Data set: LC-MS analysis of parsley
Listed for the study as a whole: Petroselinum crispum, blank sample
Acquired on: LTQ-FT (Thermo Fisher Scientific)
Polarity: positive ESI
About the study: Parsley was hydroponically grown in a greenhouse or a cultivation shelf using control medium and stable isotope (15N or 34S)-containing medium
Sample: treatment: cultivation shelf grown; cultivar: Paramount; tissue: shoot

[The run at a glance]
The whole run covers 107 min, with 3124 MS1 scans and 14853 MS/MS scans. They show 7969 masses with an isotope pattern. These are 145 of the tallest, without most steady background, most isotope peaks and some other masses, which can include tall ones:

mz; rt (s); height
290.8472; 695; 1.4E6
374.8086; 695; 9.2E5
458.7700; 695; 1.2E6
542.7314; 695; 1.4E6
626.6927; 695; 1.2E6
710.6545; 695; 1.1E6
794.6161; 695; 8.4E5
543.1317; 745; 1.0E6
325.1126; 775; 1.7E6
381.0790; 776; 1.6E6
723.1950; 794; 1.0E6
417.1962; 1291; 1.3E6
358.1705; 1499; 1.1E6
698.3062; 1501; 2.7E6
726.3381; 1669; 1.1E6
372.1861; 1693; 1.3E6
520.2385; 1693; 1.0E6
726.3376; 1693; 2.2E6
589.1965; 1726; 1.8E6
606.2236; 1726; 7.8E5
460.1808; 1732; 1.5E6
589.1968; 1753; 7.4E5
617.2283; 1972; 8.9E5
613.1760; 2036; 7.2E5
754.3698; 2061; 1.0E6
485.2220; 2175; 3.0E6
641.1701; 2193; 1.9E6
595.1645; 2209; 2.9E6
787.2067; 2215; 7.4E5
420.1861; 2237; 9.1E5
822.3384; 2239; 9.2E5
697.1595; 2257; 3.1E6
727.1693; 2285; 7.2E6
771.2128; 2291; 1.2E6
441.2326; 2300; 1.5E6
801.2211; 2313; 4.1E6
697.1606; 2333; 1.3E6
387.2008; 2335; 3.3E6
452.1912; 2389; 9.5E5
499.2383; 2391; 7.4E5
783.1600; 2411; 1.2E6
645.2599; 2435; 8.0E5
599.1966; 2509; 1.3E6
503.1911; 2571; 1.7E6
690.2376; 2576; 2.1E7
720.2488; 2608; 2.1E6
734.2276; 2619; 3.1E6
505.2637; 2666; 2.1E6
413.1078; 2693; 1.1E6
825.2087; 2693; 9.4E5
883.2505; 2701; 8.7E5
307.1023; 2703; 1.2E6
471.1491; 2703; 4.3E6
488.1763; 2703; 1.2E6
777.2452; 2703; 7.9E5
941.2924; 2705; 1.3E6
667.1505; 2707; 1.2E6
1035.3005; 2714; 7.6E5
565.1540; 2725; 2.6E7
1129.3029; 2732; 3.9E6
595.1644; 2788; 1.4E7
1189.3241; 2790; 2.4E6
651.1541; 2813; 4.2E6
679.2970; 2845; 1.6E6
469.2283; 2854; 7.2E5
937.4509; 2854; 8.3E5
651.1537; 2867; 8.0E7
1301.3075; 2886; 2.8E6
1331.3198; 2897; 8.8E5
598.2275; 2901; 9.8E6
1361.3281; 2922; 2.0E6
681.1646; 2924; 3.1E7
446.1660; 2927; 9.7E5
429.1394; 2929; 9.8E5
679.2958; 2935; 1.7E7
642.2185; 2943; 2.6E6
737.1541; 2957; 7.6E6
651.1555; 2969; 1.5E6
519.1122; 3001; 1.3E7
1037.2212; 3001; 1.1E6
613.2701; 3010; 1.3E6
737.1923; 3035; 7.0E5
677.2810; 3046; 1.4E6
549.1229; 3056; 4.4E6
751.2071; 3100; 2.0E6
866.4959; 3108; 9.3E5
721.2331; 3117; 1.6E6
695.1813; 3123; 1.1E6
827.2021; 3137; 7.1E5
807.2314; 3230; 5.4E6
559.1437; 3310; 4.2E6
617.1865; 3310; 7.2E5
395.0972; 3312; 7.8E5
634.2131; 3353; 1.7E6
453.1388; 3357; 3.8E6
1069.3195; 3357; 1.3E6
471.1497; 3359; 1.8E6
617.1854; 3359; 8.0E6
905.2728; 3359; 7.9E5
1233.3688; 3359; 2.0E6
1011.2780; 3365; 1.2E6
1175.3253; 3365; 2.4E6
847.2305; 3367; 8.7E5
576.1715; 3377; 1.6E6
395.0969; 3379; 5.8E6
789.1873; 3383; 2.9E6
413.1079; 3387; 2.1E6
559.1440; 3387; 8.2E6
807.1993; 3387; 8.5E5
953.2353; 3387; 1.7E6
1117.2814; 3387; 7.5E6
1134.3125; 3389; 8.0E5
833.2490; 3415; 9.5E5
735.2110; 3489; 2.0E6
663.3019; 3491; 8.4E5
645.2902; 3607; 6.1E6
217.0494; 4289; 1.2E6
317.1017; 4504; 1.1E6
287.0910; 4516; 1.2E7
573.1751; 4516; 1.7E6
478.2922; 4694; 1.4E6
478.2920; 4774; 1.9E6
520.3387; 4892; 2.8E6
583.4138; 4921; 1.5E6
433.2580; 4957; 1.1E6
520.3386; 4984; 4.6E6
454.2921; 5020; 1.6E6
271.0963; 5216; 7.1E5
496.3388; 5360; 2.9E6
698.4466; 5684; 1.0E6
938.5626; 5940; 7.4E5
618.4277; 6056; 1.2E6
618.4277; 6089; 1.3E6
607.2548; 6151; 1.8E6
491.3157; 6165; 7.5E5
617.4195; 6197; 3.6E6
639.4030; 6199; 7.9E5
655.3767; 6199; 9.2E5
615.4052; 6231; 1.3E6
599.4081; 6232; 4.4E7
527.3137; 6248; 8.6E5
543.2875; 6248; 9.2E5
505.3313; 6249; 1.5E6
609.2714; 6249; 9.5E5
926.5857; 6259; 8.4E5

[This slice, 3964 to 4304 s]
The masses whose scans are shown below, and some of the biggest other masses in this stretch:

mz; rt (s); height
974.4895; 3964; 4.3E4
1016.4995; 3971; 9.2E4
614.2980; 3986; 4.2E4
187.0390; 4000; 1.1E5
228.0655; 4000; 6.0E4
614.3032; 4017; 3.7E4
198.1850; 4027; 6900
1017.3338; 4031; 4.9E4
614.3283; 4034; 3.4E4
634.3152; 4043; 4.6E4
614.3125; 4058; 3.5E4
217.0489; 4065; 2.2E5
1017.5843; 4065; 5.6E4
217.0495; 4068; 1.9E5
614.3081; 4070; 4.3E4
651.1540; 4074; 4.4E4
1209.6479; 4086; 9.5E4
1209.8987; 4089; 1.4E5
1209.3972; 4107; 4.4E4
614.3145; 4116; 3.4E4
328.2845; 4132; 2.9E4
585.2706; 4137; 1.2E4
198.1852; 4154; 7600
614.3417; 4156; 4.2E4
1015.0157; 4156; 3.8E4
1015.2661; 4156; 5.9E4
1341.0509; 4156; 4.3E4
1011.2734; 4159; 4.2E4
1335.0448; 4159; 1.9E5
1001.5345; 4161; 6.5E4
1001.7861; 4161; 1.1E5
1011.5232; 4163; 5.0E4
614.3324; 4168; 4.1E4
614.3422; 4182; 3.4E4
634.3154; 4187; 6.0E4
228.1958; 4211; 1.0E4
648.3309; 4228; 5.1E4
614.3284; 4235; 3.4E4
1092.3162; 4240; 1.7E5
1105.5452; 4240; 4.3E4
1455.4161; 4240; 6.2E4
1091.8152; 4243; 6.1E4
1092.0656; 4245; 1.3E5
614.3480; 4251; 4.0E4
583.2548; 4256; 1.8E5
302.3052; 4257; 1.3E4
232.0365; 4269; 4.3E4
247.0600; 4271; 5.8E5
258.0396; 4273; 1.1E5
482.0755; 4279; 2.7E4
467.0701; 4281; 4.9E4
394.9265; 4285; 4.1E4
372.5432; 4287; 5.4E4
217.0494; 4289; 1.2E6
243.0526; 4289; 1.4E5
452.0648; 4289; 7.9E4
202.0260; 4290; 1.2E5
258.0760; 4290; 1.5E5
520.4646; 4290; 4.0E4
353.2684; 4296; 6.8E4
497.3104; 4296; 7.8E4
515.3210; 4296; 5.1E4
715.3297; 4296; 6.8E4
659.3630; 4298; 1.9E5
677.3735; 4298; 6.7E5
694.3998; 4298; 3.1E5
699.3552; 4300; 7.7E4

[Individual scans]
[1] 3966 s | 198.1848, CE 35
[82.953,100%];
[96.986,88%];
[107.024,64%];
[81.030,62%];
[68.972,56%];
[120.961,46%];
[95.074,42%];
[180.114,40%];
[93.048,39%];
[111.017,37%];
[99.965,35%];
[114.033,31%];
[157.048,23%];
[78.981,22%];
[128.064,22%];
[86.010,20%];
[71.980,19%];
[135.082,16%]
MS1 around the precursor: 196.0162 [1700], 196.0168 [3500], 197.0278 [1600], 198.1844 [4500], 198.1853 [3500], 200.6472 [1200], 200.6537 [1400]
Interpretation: Best ion formula, uncertain: C12H24NO+. Much of the strong signal is not assigned to this ion.

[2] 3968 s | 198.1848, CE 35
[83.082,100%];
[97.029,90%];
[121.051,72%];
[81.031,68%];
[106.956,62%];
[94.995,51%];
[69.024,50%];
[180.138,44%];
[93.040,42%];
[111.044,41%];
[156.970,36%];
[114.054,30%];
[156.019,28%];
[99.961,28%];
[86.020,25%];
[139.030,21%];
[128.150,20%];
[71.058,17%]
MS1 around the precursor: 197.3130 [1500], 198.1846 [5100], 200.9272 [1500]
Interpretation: Best ion formula, uncertain: C12H24NO+. Much of the strong signal is not assigned to this ion.

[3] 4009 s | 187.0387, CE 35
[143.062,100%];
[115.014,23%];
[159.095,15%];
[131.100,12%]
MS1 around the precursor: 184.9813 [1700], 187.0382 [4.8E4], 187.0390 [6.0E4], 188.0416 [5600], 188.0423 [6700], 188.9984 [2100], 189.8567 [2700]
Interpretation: Likely inorganic or metal-containing ion. This scan alone may not settle the call. (p = 0.78)

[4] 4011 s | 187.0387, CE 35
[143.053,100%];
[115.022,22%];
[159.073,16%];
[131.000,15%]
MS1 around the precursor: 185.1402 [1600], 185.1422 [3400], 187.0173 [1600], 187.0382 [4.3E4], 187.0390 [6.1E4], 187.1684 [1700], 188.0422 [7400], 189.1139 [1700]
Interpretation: Likely inorganic or metal-containing ion. This scan alone may not settle the call. (p = 0.78)

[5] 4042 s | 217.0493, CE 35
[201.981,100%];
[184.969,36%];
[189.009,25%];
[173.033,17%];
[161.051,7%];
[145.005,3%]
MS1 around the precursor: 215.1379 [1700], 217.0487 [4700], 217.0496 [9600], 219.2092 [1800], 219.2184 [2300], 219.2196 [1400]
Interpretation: Best ion formula, uncertain: C12H9O4+. This scan alone may not settle the call. Much of the strong signal is not assigned to this ion.

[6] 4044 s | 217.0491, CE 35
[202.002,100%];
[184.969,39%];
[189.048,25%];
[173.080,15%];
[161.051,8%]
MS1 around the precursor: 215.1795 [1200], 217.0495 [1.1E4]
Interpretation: Best ion formula, uncertain: C12H9O4+. This scan alone may not settle the call. Much of the strong signal is not assigned to this ion.

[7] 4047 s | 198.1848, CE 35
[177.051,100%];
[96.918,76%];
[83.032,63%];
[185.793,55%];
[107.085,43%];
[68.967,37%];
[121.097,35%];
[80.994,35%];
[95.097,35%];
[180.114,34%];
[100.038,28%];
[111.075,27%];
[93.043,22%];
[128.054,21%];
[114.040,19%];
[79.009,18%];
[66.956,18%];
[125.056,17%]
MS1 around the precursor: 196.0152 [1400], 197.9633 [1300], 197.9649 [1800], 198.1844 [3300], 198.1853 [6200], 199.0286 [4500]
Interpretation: Formula: undetermined. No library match. The spectrum may be mixed.

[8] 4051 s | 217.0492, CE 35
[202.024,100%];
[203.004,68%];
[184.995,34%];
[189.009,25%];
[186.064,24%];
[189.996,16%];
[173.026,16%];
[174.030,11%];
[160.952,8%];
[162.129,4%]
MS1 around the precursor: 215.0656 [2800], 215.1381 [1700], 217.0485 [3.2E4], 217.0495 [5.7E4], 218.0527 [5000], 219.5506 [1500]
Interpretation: Best ion formula, uncertain: C12H9O4+. Much of the strong signal is not assigned to this ion.

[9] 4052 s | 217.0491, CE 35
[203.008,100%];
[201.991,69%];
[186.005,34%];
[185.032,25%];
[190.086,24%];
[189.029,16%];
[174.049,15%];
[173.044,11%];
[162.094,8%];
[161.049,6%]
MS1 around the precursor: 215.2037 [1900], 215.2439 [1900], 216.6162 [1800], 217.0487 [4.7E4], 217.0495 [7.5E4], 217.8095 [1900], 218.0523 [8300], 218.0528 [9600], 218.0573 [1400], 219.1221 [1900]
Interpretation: Best ion formula, uncertain: C12H9O4+. This scan alone may not settle the call. Much of the strong signal is not assigned to this ion.

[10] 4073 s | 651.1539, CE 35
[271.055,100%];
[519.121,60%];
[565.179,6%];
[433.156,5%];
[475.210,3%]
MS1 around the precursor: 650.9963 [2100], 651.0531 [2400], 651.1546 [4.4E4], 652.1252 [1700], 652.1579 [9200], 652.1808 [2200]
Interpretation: Best ion formula, uncertain: C29H31O17+. (p = 0.56).
Candidates for C29H30O17 [M+H]+, with the chance of each:
Malonylapiin, O=C(O)CC(=O)OCC1OC(Oc2cc(O)c3c(=O)cc(-c4ccc(O)cc4)oc3c2)C(OC2OCC(O)(CO)C2O)C(O)C1O 0.23
something else 0.77

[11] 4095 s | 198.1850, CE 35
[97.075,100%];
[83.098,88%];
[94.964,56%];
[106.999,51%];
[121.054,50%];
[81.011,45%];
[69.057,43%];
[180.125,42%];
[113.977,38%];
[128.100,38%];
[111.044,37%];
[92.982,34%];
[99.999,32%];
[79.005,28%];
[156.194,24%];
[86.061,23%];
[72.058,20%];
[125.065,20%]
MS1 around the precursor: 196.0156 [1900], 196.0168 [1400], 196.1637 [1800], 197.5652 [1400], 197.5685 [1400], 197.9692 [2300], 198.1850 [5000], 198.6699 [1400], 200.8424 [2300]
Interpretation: Best ion formula, uncertain: C12H24NO+. Much of the strong signal is not assigned to this ion. The spectrum may be mixed.

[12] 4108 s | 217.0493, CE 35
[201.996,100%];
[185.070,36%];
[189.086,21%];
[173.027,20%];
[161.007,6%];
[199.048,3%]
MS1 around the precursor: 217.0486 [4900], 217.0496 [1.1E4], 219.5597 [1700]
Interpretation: Best ion formula, uncertain: C12H9O4+. This scan alone may not settle the call. Much of the strong signal is not assigned to this ion.

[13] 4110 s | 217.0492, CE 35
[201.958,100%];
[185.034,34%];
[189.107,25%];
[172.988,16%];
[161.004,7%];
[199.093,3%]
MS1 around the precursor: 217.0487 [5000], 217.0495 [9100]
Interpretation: Best ion formula, uncertain: C12H9O4+. This scan alone may not settle the call. Much of the strong signal is not assigned to this ion.

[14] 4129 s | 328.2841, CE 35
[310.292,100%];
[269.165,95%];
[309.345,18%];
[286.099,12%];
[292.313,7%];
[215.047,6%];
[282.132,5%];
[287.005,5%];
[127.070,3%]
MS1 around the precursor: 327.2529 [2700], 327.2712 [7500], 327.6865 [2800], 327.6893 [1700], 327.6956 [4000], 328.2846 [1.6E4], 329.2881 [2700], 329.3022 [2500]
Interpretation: Best ion formula, uncertain: C19H38NO3+. Much of the strong signal is not assigned to this ion.

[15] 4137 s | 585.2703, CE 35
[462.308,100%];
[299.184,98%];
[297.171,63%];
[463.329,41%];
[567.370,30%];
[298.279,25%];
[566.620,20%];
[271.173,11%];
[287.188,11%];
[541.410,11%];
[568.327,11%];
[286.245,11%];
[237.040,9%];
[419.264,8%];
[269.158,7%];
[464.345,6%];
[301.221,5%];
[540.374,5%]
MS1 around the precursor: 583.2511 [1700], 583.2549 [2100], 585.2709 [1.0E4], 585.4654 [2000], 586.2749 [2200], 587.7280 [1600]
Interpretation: Ranked ion formulas (unconfirmed): C27H46N4O4PS2+ 0.13. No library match.

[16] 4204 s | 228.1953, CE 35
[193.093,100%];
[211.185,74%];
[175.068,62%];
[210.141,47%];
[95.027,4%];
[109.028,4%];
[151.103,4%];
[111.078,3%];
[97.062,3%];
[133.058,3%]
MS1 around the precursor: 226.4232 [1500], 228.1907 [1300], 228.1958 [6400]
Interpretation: Best ion formula, uncertain: C13H26NO2+. Much of the strong signal is not assigned to this ion.

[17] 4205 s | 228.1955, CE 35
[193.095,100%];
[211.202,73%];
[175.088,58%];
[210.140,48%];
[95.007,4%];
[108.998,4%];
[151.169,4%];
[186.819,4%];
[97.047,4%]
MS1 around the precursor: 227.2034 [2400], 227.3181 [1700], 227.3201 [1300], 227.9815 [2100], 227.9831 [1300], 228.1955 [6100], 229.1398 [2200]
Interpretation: Best ion formula, uncertain: C13H26NO2+. Much of the strong signal is not assigned to this ion.

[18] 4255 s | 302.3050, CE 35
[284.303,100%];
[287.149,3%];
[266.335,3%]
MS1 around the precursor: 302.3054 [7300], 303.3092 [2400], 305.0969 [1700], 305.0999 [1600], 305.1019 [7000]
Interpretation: Best ion formula, uncertain: C18H40NO2+. Much of the strong signal is not assigned to this ion.

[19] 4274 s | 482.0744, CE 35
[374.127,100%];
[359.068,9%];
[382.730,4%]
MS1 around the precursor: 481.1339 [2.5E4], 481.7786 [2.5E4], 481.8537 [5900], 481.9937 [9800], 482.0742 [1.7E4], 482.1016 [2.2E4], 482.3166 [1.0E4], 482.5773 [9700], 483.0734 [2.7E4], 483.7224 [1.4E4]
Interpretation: Formula: undetermined. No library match. The spectrum may be mixed.

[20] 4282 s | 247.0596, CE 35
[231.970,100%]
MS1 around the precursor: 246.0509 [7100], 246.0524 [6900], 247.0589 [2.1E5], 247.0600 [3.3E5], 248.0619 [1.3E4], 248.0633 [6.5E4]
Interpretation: The ion is C13H11O5+. This scan alone may not settle the call. Much of the strong signal is not assigned to this ion.

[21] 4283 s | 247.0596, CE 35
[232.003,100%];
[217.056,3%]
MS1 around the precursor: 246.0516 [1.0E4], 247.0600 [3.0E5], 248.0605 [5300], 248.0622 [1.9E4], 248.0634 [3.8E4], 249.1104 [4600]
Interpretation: The ion is C13H11O5+. This scan alone may not settle the call. Much of the strong signal is not assigned to this ion.

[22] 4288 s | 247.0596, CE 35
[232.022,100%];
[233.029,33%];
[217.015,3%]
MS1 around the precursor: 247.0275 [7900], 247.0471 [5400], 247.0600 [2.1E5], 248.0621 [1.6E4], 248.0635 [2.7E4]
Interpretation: The ion is C13H11O5+. This scan alone may not settle the call. Much of the strong signal is not assigned to this ion.

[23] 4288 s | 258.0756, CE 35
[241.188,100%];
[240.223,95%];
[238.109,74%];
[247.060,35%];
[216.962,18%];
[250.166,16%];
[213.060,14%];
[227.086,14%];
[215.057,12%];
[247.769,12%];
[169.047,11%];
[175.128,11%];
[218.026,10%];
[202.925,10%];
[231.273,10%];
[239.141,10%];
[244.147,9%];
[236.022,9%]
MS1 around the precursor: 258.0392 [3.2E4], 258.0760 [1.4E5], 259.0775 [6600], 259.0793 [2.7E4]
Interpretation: The ion is C14H12NO4+. This ion alone may not settle the call. Much of the strong signal is not assigned to this ion.

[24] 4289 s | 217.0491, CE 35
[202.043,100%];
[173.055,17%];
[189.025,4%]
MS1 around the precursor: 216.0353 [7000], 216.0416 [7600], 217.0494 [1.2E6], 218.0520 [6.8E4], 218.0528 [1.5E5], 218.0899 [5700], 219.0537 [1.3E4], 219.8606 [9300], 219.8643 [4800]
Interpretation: The ion is C12H9O4+. This scan alone may not settle the call. Much of the strong signal is not assigned to this ion.

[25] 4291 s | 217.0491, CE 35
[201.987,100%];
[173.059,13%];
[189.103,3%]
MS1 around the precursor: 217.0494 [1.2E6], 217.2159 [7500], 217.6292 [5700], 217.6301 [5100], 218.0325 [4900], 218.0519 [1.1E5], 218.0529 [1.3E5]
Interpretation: The ion is C12H9O4+. This scan alone may not settle the call. Much of the strong signal is not assigned to this ion.

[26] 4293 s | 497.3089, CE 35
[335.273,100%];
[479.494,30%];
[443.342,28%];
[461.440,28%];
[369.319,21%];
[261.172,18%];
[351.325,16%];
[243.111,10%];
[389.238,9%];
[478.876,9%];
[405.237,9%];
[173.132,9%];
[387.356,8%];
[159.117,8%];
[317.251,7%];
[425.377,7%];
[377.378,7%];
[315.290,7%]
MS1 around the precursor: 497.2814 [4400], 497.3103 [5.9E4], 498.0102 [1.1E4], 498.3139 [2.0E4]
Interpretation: By mass alone: 173.132 C13H17+, 159.117 C12H15+. Formula: undetermined. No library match.

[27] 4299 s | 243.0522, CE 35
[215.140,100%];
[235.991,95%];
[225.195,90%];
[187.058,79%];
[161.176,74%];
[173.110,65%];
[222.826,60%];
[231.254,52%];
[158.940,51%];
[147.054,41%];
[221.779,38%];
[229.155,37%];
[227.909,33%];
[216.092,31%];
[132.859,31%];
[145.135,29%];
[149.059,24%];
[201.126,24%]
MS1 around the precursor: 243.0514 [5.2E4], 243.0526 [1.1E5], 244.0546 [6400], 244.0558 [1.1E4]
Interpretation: Formula: undetermined. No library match.

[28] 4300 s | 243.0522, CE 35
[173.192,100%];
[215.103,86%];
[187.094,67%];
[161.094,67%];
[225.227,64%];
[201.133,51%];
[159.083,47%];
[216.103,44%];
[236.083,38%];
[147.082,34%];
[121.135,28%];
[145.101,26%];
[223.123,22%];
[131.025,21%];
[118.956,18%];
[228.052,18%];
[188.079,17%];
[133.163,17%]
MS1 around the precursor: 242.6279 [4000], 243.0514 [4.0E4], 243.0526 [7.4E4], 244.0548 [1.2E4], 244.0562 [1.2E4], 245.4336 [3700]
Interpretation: Formula: undetermined. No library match.

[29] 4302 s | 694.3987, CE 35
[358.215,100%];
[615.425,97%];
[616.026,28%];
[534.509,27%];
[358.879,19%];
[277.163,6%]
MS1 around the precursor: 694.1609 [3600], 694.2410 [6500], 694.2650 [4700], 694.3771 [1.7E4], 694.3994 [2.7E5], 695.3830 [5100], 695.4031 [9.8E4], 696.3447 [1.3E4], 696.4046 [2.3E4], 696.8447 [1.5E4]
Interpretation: Ranked ion formulas (unconfirmed): C37H60NO9S+ 0.30. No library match.

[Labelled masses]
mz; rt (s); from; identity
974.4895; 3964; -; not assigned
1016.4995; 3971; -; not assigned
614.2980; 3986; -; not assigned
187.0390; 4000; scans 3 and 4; probably an inorganic or metal-containing ion
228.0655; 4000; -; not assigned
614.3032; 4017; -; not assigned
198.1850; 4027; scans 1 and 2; tentatively C12H24NO+ (the spectrum may be mixed)
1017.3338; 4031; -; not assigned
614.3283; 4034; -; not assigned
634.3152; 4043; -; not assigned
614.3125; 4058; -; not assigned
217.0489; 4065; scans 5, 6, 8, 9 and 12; tentatively C12H9O4+ (the spectrum may be mixed)
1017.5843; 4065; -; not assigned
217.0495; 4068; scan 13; tentatively C12H9O4+ (the spectrum may be mixed)
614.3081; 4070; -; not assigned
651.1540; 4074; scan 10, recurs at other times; tentatively C29H31O17+ (perhaps background, or a peak's tail)
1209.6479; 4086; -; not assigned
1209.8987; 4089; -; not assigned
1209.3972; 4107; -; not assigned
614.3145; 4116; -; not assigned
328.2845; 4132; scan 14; tentatively C19H38NO3+ (the spectrum may be mixed)
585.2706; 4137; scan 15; not assigned
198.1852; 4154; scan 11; tentatively C12H24NO+ (the spectrum may be mixed)
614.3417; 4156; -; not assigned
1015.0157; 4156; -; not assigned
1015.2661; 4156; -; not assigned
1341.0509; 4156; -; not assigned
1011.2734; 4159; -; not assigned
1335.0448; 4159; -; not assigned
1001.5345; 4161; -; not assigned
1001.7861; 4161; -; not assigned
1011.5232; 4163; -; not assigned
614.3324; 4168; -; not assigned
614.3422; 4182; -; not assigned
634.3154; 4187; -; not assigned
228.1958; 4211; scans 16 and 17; tentatively C13H26NO2+ (the spectrum may be mixed)
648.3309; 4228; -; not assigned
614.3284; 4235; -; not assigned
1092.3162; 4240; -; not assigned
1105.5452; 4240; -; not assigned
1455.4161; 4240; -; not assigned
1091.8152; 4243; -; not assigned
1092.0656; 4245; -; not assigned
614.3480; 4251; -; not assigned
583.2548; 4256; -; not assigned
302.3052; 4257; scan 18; tentatively C18H40NO2+ (the spectrum may be mixed)
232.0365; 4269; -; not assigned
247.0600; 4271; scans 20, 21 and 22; probably C13H11O5+ (the spectrum may be mixed)
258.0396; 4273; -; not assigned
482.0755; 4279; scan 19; not assigned
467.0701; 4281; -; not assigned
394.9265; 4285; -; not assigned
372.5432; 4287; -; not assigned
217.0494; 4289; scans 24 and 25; probably C12H9O4+ (the spectrum may be mixed)
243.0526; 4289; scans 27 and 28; not assigned
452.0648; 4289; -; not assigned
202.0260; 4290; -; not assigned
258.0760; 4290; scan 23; probably C14H12NO4+ (the spectrum may be mixed)
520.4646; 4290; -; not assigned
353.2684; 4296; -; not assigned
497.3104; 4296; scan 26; not assigned
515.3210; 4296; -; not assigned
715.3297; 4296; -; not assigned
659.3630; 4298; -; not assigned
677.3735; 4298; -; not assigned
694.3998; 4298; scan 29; not assigned
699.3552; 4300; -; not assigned